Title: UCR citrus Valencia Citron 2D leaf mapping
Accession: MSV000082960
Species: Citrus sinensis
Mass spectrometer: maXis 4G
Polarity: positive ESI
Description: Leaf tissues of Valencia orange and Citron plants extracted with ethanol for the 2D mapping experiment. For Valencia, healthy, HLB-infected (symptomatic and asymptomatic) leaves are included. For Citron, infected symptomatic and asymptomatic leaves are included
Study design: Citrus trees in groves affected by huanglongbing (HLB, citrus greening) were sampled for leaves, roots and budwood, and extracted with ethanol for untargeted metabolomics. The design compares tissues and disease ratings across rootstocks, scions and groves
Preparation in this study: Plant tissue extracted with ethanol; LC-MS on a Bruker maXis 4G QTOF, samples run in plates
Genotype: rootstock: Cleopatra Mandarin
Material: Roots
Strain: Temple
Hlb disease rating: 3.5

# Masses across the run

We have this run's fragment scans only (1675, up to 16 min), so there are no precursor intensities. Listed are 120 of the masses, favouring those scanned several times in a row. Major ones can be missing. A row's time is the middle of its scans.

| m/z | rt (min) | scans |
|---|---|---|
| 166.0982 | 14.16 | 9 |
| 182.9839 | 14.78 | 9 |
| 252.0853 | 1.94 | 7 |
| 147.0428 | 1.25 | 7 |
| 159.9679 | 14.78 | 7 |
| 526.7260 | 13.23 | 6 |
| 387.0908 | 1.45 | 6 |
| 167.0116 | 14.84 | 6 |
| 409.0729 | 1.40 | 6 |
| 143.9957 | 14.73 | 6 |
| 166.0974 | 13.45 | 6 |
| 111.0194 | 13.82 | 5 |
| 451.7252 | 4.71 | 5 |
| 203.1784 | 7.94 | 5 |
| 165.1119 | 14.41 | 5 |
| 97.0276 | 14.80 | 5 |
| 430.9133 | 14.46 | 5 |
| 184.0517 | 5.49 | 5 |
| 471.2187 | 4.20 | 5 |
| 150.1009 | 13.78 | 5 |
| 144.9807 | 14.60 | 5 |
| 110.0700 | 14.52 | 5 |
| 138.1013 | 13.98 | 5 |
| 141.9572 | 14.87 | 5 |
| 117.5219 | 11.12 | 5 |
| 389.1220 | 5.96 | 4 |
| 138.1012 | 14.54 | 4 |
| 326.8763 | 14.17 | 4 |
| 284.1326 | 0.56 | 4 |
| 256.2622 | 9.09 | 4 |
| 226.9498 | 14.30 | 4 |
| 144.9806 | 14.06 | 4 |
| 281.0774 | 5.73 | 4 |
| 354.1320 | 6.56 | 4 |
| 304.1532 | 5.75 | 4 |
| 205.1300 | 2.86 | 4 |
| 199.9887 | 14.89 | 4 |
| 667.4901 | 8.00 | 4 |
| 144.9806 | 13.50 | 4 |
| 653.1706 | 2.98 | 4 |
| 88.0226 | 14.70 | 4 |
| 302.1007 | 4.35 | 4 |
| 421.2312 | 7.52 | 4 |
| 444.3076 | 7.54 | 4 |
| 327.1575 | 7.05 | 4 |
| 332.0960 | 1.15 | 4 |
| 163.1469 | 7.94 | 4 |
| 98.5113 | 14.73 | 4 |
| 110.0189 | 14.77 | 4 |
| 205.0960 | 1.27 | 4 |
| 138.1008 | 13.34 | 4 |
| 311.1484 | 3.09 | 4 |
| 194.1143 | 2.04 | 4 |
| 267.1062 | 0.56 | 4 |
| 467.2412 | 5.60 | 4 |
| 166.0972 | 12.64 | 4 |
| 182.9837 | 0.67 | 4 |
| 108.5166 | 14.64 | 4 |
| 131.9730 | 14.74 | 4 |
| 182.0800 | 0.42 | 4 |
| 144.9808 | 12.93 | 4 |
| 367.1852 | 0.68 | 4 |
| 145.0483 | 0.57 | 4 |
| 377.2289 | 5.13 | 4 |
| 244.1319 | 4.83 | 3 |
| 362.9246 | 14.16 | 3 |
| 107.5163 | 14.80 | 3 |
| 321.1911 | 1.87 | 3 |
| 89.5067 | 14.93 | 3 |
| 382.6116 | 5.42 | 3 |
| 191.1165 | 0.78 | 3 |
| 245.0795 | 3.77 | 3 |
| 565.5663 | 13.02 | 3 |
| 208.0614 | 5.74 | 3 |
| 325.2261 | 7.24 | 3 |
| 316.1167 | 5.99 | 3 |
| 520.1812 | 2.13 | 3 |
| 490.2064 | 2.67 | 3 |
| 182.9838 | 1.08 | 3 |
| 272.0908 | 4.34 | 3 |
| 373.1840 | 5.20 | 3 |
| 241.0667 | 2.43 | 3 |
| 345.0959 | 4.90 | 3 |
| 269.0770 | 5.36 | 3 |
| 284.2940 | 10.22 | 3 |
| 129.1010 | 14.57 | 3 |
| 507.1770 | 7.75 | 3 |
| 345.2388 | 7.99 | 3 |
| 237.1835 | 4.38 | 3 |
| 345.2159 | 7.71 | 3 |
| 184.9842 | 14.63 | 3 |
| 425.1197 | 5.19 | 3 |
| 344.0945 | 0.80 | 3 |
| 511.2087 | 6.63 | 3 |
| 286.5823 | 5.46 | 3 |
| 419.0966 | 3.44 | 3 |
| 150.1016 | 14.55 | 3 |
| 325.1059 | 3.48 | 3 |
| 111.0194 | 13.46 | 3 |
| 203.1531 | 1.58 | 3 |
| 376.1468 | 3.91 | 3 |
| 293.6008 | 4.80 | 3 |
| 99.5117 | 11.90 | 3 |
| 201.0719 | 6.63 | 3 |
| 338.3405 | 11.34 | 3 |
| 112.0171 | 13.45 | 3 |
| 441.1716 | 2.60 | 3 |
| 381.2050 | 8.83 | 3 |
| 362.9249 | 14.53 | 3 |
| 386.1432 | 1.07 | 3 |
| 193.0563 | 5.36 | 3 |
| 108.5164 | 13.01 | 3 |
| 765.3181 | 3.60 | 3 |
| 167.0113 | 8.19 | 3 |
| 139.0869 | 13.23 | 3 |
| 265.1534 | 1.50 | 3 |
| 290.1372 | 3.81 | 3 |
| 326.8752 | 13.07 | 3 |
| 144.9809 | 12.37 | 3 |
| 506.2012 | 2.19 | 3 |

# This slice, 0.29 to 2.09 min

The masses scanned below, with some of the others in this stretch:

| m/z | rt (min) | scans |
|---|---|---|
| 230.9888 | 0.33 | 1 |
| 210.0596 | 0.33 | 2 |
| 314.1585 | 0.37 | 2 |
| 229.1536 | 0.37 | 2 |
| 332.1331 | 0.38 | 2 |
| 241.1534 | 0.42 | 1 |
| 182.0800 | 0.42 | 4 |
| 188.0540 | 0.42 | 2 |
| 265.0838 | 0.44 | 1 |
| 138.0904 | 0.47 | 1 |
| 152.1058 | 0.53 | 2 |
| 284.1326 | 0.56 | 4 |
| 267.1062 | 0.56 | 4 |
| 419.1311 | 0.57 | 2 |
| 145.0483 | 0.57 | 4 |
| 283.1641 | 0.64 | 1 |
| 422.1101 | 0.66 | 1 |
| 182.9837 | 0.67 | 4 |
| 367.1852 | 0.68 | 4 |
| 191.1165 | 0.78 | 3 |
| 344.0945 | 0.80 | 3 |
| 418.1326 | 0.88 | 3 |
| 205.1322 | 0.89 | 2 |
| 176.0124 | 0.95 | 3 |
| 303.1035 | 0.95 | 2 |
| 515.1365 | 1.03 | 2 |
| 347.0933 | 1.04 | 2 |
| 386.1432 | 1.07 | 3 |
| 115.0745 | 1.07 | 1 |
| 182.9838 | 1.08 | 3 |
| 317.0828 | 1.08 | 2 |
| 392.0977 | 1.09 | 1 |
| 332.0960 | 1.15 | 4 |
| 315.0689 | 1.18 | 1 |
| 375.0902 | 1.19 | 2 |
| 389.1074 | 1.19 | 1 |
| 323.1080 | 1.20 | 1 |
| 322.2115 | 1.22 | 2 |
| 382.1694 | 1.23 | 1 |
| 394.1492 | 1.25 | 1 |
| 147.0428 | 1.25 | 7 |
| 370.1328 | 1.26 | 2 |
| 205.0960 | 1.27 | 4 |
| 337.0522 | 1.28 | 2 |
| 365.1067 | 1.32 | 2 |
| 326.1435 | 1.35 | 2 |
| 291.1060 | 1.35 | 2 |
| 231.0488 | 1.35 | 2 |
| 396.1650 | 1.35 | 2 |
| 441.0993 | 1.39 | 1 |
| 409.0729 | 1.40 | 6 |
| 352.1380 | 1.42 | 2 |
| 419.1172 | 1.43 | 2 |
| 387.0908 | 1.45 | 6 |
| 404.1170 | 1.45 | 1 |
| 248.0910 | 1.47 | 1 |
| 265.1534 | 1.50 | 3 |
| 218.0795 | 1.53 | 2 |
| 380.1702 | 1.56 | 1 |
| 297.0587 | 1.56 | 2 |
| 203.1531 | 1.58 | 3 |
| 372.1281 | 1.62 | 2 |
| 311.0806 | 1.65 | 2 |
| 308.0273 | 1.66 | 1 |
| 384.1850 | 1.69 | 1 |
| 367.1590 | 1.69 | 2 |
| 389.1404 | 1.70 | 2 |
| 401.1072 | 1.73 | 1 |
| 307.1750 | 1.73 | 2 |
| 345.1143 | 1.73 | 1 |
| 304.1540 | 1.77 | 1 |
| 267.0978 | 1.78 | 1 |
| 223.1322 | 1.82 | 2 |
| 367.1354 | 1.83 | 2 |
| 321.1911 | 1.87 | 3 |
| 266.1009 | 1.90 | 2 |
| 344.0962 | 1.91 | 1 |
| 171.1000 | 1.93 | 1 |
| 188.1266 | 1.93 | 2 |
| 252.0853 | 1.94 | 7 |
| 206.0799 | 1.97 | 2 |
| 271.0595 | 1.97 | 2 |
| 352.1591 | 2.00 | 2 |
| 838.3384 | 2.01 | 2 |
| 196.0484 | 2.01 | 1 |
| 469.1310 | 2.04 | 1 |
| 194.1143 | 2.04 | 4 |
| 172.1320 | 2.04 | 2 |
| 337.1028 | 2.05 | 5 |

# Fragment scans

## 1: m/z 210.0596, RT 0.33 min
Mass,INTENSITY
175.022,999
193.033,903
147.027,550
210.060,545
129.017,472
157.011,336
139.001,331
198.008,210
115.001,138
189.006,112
Likely Citric acid, O=C(O)CC(O)(CC(=O)O)C(=O)O (C6H8O7, [M+NH4]+).
Assigned peaks:
- m/z 115.001 C4H3O4+
- m/z 129.017 C5H5O4+
- m/z 147.027 C5H7O5+ (CH5NO2 lost)
- m/z 157.011 C6H5O5+ (2 H2O + NH3 lost)
- m/z 175.022 C6H7O6+ (H2O + NH3 lost)
- m/z 193.033 C6H9O7+ (NH3 lost)
- m/z 210.060 C6H12NO7+ (precursor)
Ranked candidates for C6H8O7 [M+NH4]+:
- Citric acid, O=C(O)CC(O)(CC(=O)O)C(=O)O (0.78)
- Isocitric acid, O=C(O)CC(C(=O)O)C(O)C(=O)O (0.03)
- other (0.19)

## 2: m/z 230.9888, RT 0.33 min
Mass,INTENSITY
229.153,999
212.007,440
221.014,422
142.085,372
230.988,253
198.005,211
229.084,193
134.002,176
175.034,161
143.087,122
Appears at about the same time as scan 1, and together they fit one molecule, C6H8O7, as [M+NH4]+ there and [M+K]+ here. From this scan alone: Unassigned.

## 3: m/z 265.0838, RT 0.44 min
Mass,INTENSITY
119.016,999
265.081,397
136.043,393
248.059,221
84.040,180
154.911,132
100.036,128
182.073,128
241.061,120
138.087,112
Candidate ion formulas, none certain: C9H17N2O5S+, score 0.15.

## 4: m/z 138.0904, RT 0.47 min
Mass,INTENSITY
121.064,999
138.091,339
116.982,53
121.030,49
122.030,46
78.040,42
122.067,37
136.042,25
The ion is C8H12NO+. This scan alone may not settle the call.
Assigned peaks:
- m/z 121.064 C8H9O+ (NH3 lost)
- m/z 138.091 C8H12NO+ (precursor)

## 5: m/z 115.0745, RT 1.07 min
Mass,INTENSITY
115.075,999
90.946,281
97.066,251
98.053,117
The ion is C6H11O2+. This scan alone may not settle the call.

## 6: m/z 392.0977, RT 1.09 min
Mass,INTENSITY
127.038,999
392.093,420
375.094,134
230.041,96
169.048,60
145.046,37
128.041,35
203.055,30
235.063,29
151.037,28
C16H19NNaO9+; most likely C16H19NO9 as [M+Na]+. No structure assigned. This scan alone may not settle the call.
Assigned peaks:
- m/z 127.038 C6H7O3+
- m/z 169.048 C8H9O4+
- m/z 230.041 C10H9NNaO4+
- m/z 392.093 C16H19NNaO9+ (precursor)
Ranked candidates for C16H19NO9 [M+Na]+:
- O=C(O)CC1(OC2OC(CO)C(O)C(O)C2O)C(=O)Nc2ccccc21 (0.13)
- other (0.87)

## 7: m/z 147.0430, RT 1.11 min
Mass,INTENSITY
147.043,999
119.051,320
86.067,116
The ion is C9H7O2+. This scan alone may not settle the call.

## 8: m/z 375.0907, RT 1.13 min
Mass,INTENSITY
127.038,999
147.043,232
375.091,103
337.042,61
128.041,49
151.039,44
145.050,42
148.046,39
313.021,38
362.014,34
C15H19O11+; most likely C15H18O11 as [M+H]+. No structure assigned. This scan alone may not settle the call.
Assigned peaks:
- m/z 127.038 C6H7O3+
- m/z 145.050 C6H9O4+
- m/z 147.043 C9H7O2+
- m/z 151.039 C8H7O3+
- m/z 375.091 C15H19O11+ (precursor)

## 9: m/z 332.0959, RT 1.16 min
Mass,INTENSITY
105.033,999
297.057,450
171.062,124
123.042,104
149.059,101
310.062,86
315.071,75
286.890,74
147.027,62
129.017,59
C13H18NO9+; most likely C13H14O9 as [M+NH4]+. No structure assigned. This scan alone may not settle the call.
Assigned peaks:
- m/z 105.033 C7H5O+
- m/z 129.017 C5H5O4+
- m/z 147.027 C5H7O5+
- m/z 149.059 C9H9O2+
- m/z 297.057 C13H13O8+ (H2O + NH3 lost)
- m/z 315.071 C13H15O9+ (NH3 lost)
Ranked candidates for C13H14O9 [M+NH4]+:
- 2-benzoyloxy-3,4,5-trihydroxyhexanedioic acid, O=C(OC(C(=O)O)C(O)C(O)C(O)C(=O)O)c1ccccc1 (0.45)
- O=C(OC(C(O)C(=O)O)C(O)C(O)C(=O)O)c1ccccc1 (in silico) (0.04)
- other (0.51)

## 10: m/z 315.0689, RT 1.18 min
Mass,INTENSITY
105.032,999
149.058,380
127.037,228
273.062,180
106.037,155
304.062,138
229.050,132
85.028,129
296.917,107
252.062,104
Appears at about the same time as scan 9, and together they fit one molecule, C13H14O9, as [M+NH4]+ there and [M+H]+ here. Tentatively 2-benzoyloxy-3,4,5-trihydroxyhexanedioic acid, O=C(OC(C(=O)O)C(O)C(O)C(O)C(=O)O)c1ccccc1 (C13H14O9, [M+H]+). This scan alone may not settle the call.
Assigned peaks:
- m/z 85.028 C4H5O2+
- m/z 105.032 C7H5O+
- m/z 127.037 C6H7O3+
- m/z 149.058 C9H9O2+
Ranked candidates for C13H14O9 [M+H]+:
- 2-benzoyloxy-3,4,5-trihydroxyhexanedioic acid, O=C(OC(C(=O)O)C(O)C(O)C(O)C(=O)O)c1ccccc1 (0.53)
- other (0.47)

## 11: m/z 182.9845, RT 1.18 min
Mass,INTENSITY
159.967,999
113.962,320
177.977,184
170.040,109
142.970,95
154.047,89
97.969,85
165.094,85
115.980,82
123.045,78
Reads as inorganic or metal-containing ion.

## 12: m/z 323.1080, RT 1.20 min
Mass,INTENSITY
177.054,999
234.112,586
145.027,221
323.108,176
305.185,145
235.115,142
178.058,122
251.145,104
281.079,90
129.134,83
Best ion formula, uncertain: C14H20NaO7+. This ion alone may not settle the call.
Assigned peaks:
- m/z 145.027 C9H5O2+
- m/z 177.054 C10H9O3+
- m/z 323.108 C14H20NaO7+ (precursor)

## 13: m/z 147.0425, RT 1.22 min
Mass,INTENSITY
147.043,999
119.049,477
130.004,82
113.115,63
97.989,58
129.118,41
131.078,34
Best ion formula, uncertain: C9H7O2+. This scan alone may not settle the call.
Assigned peaks:
- m/z 119.049 C8H7O+ (CO lost)
- m/z 147.043 C9H7O2+ (precursor)

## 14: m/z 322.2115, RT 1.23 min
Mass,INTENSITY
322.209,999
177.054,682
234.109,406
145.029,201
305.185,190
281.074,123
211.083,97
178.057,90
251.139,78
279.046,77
C17H28N3O3+; most likely C17H27N3O3 as [M+H]+. No structure assigned.

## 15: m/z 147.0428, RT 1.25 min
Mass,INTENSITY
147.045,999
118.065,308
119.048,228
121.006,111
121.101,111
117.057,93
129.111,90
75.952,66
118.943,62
Precursor loses CO to 119.048.

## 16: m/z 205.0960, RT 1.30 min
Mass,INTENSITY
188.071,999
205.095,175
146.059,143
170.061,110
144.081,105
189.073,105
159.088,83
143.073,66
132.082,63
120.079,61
Likely Tryptophan, NC(Cc1c[nH]c2ccccc12)C(=O)O (C11H12N2O2, [M+H]+). This scan alone may not settle the call.
Assigned peaks:
- m/z 120.079 C8H10N+ (C3H3NO2 lost)
- m/z 144.081 C10H10N+ (CH3NO2 lost)
- m/z 146.059 C9H8NO+ (C2H5NO lost)
- m/z 188.071 C11H10NO2+ (NH3 lost)
- m/z 205.095 C11H13N2O2+ (precursor)
Ranked candidates for C11H12N2O2 [M+H]+:
- Tryptophan, NC(Cc1c[nH]c2ccccc12)C(=O)O (0.79)
- other (0.21)

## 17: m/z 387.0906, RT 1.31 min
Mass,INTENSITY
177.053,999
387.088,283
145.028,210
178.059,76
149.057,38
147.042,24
Tentatively O-Feruloylgalactaric acid, COc1cc(C=CC(=O)OC(C(=O)O)C(O)C(O)C(O)C(=O)O)ccc1O (C16H18O11, [M+H]+).
Assigned peaks:
- m/z 145.028 C9H5O2+
- m/z 177.053 C10H9O3+
- m/z 387.088 C16H19O11+ (precursor)
Ranked candidates for C16H18O11 [M+H]+:
- O-Feruloylgalactaric acid, COc1cc(C=CC(=O)OC(C(=O)O)C(O)C(O)C(O)C(=O)O)ccc1O (0.50)
- other (0.50)

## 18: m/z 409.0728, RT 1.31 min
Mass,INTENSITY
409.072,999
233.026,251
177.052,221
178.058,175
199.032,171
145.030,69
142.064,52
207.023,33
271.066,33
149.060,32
Comes out with scan 17, and the two masses fit one molecule, C16H18O11, as [M+H]+ there and [M+Na]+ here. Likely O-Feruloylgalactaric acid, COc1cc(C=CC(=O)OC(C(=O)O)C(O)C(O)C(O)C(=O)O)ccc1O (C16H18O11, [M+Na]+). This scan alone may not settle the call.
Assigned peaks:
- m/z 149.060 C9H9O2+
- m/z 271.066 C8H15O10+
- m/z 409.072 C16H18NaO11+ (precursor)
Ranked candidates for C16H18O11 [M+Na]+:
- O-Feruloylgalactaric acid, COc1cc(C=CC(=O)OC(C(=O)O)C(O)C(O)C(O)C(=O)O)ccc1O (0.80)
- other (0.20)

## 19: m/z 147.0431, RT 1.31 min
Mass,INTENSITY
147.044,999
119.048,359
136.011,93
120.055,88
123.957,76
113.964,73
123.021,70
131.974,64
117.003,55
Best ion formula, uncertain: C9H7O2+.

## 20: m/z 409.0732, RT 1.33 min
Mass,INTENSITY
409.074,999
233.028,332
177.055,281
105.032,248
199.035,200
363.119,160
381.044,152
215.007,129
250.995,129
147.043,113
Comes out with scan 17, and the two masses fit one molecule, C16H18O11, as [M+H]+ there and [M+Na]+ here. The ion is then C16H18NaO11+.

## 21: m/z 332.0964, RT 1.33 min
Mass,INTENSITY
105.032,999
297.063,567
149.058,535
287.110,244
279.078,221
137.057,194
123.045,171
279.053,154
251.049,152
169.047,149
Elutes with scan 10, and together they fit one molecule, C13H14O9, as [M+H]+ there and [M+NH4]+ here. The ion is then C13H18NO9+.
Assigned peaks:
- m/z 105.032 C7H5O+
- m/z 137.057 C8H9O2+
- m/z 149.058 C9H9O2+
- m/z 169.047 C8H9O4+
Ranked candidates for C13H14O9 [M+NH4]+:
- 2-benzoyloxy-3,4,5-trihydroxyhexanedioic acid, O=C(OC(C(=O)O)C(O)C(O)C(O)C(=O)O)c1ccccc1 (0.40)
- O=C(OC(C(O)C(=O)O)C(O)C(O)C(=O)O)c1ccccc1 (in silico) (0.03)
- other (0.57)

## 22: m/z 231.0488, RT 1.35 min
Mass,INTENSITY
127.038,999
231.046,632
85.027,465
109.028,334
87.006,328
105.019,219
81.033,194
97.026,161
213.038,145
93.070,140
Best ion formula, uncertain: C9H11O7+. This scan alone may not settle the call.
Assigned peaks:
- m/z 81.033 C5H5O+
- m/z 85.027 C4H5O2+
- m/z 87.006 C3H3O3+
- m/z 105.019 C3H5O4+
- m/z 109.028 C6H5O2+
- m/z 127.038 C6H7O3+
- m/z 213.038 C9H9O6+ (H2O lost)
- m/z 231.046 C9H11O7+ (precursor)

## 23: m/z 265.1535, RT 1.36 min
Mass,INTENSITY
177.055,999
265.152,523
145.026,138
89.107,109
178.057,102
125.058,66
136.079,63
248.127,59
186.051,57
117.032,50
[M+H]+ of C14H20N2O3; a weak lead is Feruloylputrescine, COc1cc(C=CC(=O)NCCCCN)ccc1O or something close to it.
Assigned peaks:
- m/z 89.107 C4H13N2+
- m/z 117.032 C8H5O+
- m/z 125.058 C7H9O2+
- m/z 145.026 C9H5O2+
- m/z 177.055 C10H9O3+ (C4H12N2 lost)
- m/z 248.127 C14H18NO3+ (NH3 lost)
- m/z 265.152 C14H21N2O3+ (precursor)
Ranked candidates for C14H20N2O3 [M+H]+:
- Feruloylputrescine, COc1cc(C=CC(=O)NCCCCN)ccc1O (0.43)
- COc1ccc(C=CC(=O)NCCCCN)cc1O (0.26)
- other (0.31)

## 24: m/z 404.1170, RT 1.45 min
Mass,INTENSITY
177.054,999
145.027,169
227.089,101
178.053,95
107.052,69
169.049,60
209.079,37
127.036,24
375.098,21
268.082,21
Elutes with scan 18, and together they fit one molecule, C16H18O11, as [M+Na]+ there and [M+NH4]+ here. Likely O-Feruloylgalactaric acid, COc1cc(C=CC(=O)OC(C(=O)O)C(O)C(O)C(O)C(=O)O)ccc1O (C16H18O11, [M+NH4]+).
Assigned peaks:
- m/z 145.027 C9H5O2+
- m/z 169.049 C8H9O4+
- m/z 177.054 C10H9O3+ feruloyl acylium
- m/z 227.089 C11H15O5+
Ranked candidates for C16H18O11 [M+NH4]+:
- O-Feruloylgalactaric acid, COc1cc(C=CC(=O)OC(C(=O)O)C(O)C(O)C(O)C(=O)O)ccc1O (0.78)
- other (0.22)

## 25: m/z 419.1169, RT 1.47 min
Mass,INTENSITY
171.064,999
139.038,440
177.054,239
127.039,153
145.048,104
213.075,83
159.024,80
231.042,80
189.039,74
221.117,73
Best ion formula, uncertain: C17H23O12+.
Assigned peaks:
- m/z 127.039 C6H7O3+
- m/z 139.038 C7H7O3+
- m/z 145.048 C6H9O4+
- m/z 171.064 C8H11O4+
- m/z 177.054 C10H9O3+
- m/z 189.039 C7H9O6+
- m/z 213.075 C10H13O5+
- m/z 221.117 C13H17O3+

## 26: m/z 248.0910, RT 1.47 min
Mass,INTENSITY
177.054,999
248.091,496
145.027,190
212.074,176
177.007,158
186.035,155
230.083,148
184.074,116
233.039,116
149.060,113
Best ion formula, uncertain: C13H14NO4+.
Assigned peaks:
- m/z 145.027 C9H5O2+
- m/z 149.060 C9H9O2+ (C4H5NO2 lost)
- m/z 177.054 C10H9O3+ (C3H5NO lost)
- m/z 248.091 C13H14NO4+ (precursor)

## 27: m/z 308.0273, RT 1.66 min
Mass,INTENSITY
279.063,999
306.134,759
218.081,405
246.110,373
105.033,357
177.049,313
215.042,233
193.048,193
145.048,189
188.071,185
Unassigned.

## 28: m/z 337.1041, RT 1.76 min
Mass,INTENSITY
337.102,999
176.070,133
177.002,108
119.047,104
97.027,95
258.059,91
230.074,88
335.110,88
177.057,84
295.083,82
Best ion formula, uncertain: C18H18NaO5+. This scan alone may not settle the call.

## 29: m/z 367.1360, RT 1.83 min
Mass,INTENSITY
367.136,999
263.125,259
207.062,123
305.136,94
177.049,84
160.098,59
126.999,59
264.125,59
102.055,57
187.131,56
Best ion formula, uncertain: C16H24NaO8+. This scan alone may not settle the call.
Assigned peaks:
- m/z 126.999 C3H4NaO4+
- m/z 187.131 C10H19O3+
- m/z 305.136 C15H22NaO5+ (CH2O3 lost)
- m/z 367.136 C16H24NaO8+ (precursor)

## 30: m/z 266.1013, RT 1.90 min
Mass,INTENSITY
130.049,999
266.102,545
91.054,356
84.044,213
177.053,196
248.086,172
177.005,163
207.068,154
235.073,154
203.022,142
Best ion formula, uncertain: C13H16NO5+.
Assigned peaks:
- m/z 84.044 C4H6NO+
- m/z 91.054 C7H7+
- m/z 130.049 C5H8NO3+
- m/z 177.053 C10H9O3+ (C3H7NO2 lost)
- m/z 266.102 C13H16NO5+ (precursor)

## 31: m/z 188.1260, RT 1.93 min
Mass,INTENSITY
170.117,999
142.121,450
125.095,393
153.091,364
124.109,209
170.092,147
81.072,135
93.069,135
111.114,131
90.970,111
Precursor loses CH2O2 + H2O to 124.109.

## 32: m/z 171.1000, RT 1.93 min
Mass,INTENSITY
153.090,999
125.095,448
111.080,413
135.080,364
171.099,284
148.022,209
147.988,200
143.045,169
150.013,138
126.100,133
C9H15O3+; most likely C9H14O3 as [M+H]+. No structure assigned. This scan alone may not settle the call.
Assigned peaks:
- m/z 111.080 C7H11O+ (C2H4O2 lost)
- m/z 125.095 C8H13O+ (CH2O2 lost)
- m/z 135.080 C9H11O+ (2 H2O lost)
- m/z 153.090 C9H13O2+ (H2O lost)
- m/z 171.099 C9H15O3+ (precursor)

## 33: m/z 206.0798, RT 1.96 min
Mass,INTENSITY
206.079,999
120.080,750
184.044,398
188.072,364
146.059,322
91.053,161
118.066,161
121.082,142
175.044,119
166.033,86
The ion is C11H12NO3+. This scan alone may not settle the call.

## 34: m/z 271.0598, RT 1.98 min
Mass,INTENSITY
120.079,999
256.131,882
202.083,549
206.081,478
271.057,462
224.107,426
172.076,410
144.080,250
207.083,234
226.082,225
Best ion formula, uncertain: C13H12NaO5+. This ion alone may not settle the call. Much of the strong signal is not assigned to this ion.

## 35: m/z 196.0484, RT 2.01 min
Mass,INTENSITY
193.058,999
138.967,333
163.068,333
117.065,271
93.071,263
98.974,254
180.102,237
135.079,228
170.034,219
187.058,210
No annotation.

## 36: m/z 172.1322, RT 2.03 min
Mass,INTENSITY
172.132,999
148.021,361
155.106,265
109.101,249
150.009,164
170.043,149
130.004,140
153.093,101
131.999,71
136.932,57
Best ion formula, uncertain: C9H18NO2+.

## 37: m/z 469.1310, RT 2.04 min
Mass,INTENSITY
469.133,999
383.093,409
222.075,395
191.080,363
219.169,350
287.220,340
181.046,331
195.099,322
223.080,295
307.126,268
The ion is C21H25O12+. This scan alone may not settle the call.

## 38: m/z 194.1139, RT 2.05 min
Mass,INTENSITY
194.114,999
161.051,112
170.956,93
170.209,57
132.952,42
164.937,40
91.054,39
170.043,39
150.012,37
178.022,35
Unassigned.

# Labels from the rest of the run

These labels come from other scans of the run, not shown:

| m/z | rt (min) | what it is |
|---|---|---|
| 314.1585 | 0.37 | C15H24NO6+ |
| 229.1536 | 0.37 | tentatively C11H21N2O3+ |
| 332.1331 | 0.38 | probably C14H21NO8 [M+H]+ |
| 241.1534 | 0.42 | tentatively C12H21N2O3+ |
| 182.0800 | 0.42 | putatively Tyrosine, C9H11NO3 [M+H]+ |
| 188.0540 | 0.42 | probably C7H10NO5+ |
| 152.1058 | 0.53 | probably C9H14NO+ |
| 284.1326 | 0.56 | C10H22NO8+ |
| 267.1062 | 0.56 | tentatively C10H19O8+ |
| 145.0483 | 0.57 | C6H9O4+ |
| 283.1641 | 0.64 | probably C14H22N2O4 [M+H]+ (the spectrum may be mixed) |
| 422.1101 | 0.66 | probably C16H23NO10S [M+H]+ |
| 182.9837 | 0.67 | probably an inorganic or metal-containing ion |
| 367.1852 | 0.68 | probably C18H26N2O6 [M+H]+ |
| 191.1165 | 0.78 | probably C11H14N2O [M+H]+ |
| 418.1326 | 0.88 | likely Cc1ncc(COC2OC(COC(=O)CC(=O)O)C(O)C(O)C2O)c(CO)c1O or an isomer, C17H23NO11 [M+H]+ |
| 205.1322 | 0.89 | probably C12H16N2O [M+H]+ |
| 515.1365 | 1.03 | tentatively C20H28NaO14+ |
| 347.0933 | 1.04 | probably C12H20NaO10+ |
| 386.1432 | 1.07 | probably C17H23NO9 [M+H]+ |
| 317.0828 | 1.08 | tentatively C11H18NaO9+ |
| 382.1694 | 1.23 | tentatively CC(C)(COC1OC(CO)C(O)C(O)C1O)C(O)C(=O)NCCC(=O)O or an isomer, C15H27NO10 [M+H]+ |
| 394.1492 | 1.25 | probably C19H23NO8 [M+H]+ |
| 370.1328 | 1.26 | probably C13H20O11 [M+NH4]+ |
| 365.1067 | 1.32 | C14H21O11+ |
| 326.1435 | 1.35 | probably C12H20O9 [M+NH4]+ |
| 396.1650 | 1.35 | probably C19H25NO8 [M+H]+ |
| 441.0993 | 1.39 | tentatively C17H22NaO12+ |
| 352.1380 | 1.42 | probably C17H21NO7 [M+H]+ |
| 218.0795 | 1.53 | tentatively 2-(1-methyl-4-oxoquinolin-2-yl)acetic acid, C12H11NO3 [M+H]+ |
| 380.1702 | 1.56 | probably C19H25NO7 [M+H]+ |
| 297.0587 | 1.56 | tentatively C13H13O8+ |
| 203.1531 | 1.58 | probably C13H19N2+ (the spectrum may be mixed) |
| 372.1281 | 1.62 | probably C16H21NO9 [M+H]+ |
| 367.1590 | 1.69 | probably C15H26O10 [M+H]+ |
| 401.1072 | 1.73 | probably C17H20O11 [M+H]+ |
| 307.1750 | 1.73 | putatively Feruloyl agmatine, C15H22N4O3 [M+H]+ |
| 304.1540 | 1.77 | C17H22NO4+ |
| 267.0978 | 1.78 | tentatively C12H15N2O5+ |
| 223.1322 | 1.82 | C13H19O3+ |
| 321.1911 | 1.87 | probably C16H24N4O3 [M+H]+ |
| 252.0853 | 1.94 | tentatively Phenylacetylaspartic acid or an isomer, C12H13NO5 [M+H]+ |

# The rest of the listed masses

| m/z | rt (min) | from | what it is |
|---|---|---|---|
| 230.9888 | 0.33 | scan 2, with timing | probably [M+K]+ of the molecule that gives 210.0596 (likely Citric acid) |
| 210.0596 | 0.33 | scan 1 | likely Citric acid, C6H8O7 [M+NH4]+ |
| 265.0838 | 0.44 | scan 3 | unassigned |
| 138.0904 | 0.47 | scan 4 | probably C8H12NO+ |
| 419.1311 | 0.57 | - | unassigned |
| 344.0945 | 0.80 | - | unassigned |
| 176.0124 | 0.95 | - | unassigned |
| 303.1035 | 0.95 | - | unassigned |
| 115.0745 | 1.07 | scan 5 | probably C6H11O2+ |
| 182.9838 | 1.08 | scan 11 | probably an inorganic or metal-containing ion |
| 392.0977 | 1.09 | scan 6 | probably C16H19NO9 [M+Na]+ |
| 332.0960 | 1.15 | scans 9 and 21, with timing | probably [M+NH4]+ of the molecule that gives 315.0689 (C13H14O9) |
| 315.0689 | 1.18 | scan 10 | tentatively 2-benzoyloxy-3,4,5-trihydroxyhexanedioic acid, C13H14O9 [M+H]+ |
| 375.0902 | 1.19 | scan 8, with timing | probably C15H18O11 [M+H]+, though it may just be [M+Na]+ of the molecule that gives 370.1328 (C13H20O11) |
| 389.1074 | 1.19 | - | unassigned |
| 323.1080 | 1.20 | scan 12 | tentatively C14H20NaO7+ |
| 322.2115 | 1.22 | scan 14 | probably C17H27N3O3 [M+H]+ |
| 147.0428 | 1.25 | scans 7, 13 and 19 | probably C9H7O2+ |
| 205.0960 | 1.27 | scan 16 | likely Tryptophan, C11H12N2O2 [M+H]+ |
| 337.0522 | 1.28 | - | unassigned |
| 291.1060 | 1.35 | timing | probably [M+H-H2O]+ of the molecule that gives 326.1435 (C12H20O9) |
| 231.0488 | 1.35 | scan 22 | tentatively C9H11O7+ |
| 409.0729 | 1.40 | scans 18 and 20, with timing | probably [M+Na]+ of the molecule that gives 404.1170 (likely O-Feruloylgalactaric acid) |
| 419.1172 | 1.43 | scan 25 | tentatively C17H23O12+ |
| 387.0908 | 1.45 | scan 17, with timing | probably [M+H]+ of the molecule that gives 404.1170 (likely O-Feruloylgalactaric acid) |
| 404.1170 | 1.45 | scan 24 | likely O-Feruloylgalactaric acid, C16H18O11 [M+NH4]+ |
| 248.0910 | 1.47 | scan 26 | tentatively C13H14NO4+ |
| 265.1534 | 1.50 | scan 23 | tentatively Feruloylputrescine or an isomer, C14H20N2O3 [M+H]+ |
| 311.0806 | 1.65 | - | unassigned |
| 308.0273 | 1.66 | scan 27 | unassigned |
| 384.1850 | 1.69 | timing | probably [M+NH4]+ of the molecule that gives 367.1590 (C15H26O10) |
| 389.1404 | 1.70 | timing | probably [M+Na]+ of the molecule that gives 367.1590 (C15H26O10) |
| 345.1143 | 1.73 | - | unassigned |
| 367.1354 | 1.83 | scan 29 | tentatively C16H24NaO8+ |
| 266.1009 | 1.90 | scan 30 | tentatively C13H16NO5+ |
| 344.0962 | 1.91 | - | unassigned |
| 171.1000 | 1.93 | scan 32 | probably C9H14O3 [M+H]+ |
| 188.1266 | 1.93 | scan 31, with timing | probably [M+NH4]+ of the molecule that gives 171.1000 (C9H14O3) |
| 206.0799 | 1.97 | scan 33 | probably C11H12NO3+ |
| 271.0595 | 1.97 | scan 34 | tentatively C13H12NaO5+ (the spectrum may be mixed) |
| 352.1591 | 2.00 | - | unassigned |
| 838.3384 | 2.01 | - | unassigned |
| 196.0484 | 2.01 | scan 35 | unassigned |
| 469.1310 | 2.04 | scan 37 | probably C21H25O12+ |
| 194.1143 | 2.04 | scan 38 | unassigned |
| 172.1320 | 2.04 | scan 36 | tentatively C9H18NO2+ |
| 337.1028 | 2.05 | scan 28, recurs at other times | tentatively C18H18NaO5+ (perhaps background, or a peak's tail) |

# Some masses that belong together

- At 0.33 min, 2 masses probably come from one molecule, likely Citric acid (C6H8O7): 210.0596 [M+NH4]+ and 230.9888 [M+K]+.
- At 1.18 min, 2 masses probably come from one molecule, tentatively 2-benzoyloxy-3,4,5-trihydroxyhexanedioic acid (C13H14O9): 315.0689 [M+H]+ and 332.0960 [M+NH4]+.
- At 1.35 min, 2 masses probably come from one molecule, C12H20O9: 326.1435 [M+NH4]+ and 291.1060 [M+H-H2O]+.
- At 1.45 min, 3 masses probably come from one molecule, likely O-Feruloylgalactaric acid (C16H18O11): 404.1170 [M+NH4]+, 387.0908 [M+H]+ and 409.0729 [M+Na]+.
- At 1.69 min, 3 masses probably come from one molecule, C15H26O10: 367.1590 [M+H]+, 389.1404 [M+Na]+ and 384.1850 [M+NH4]+.
- At 1.93 min, 2 masses probably come from one molecule, C9H14O3: 171.1000 [M+H]+ and 188.1266 [M+NH4]+.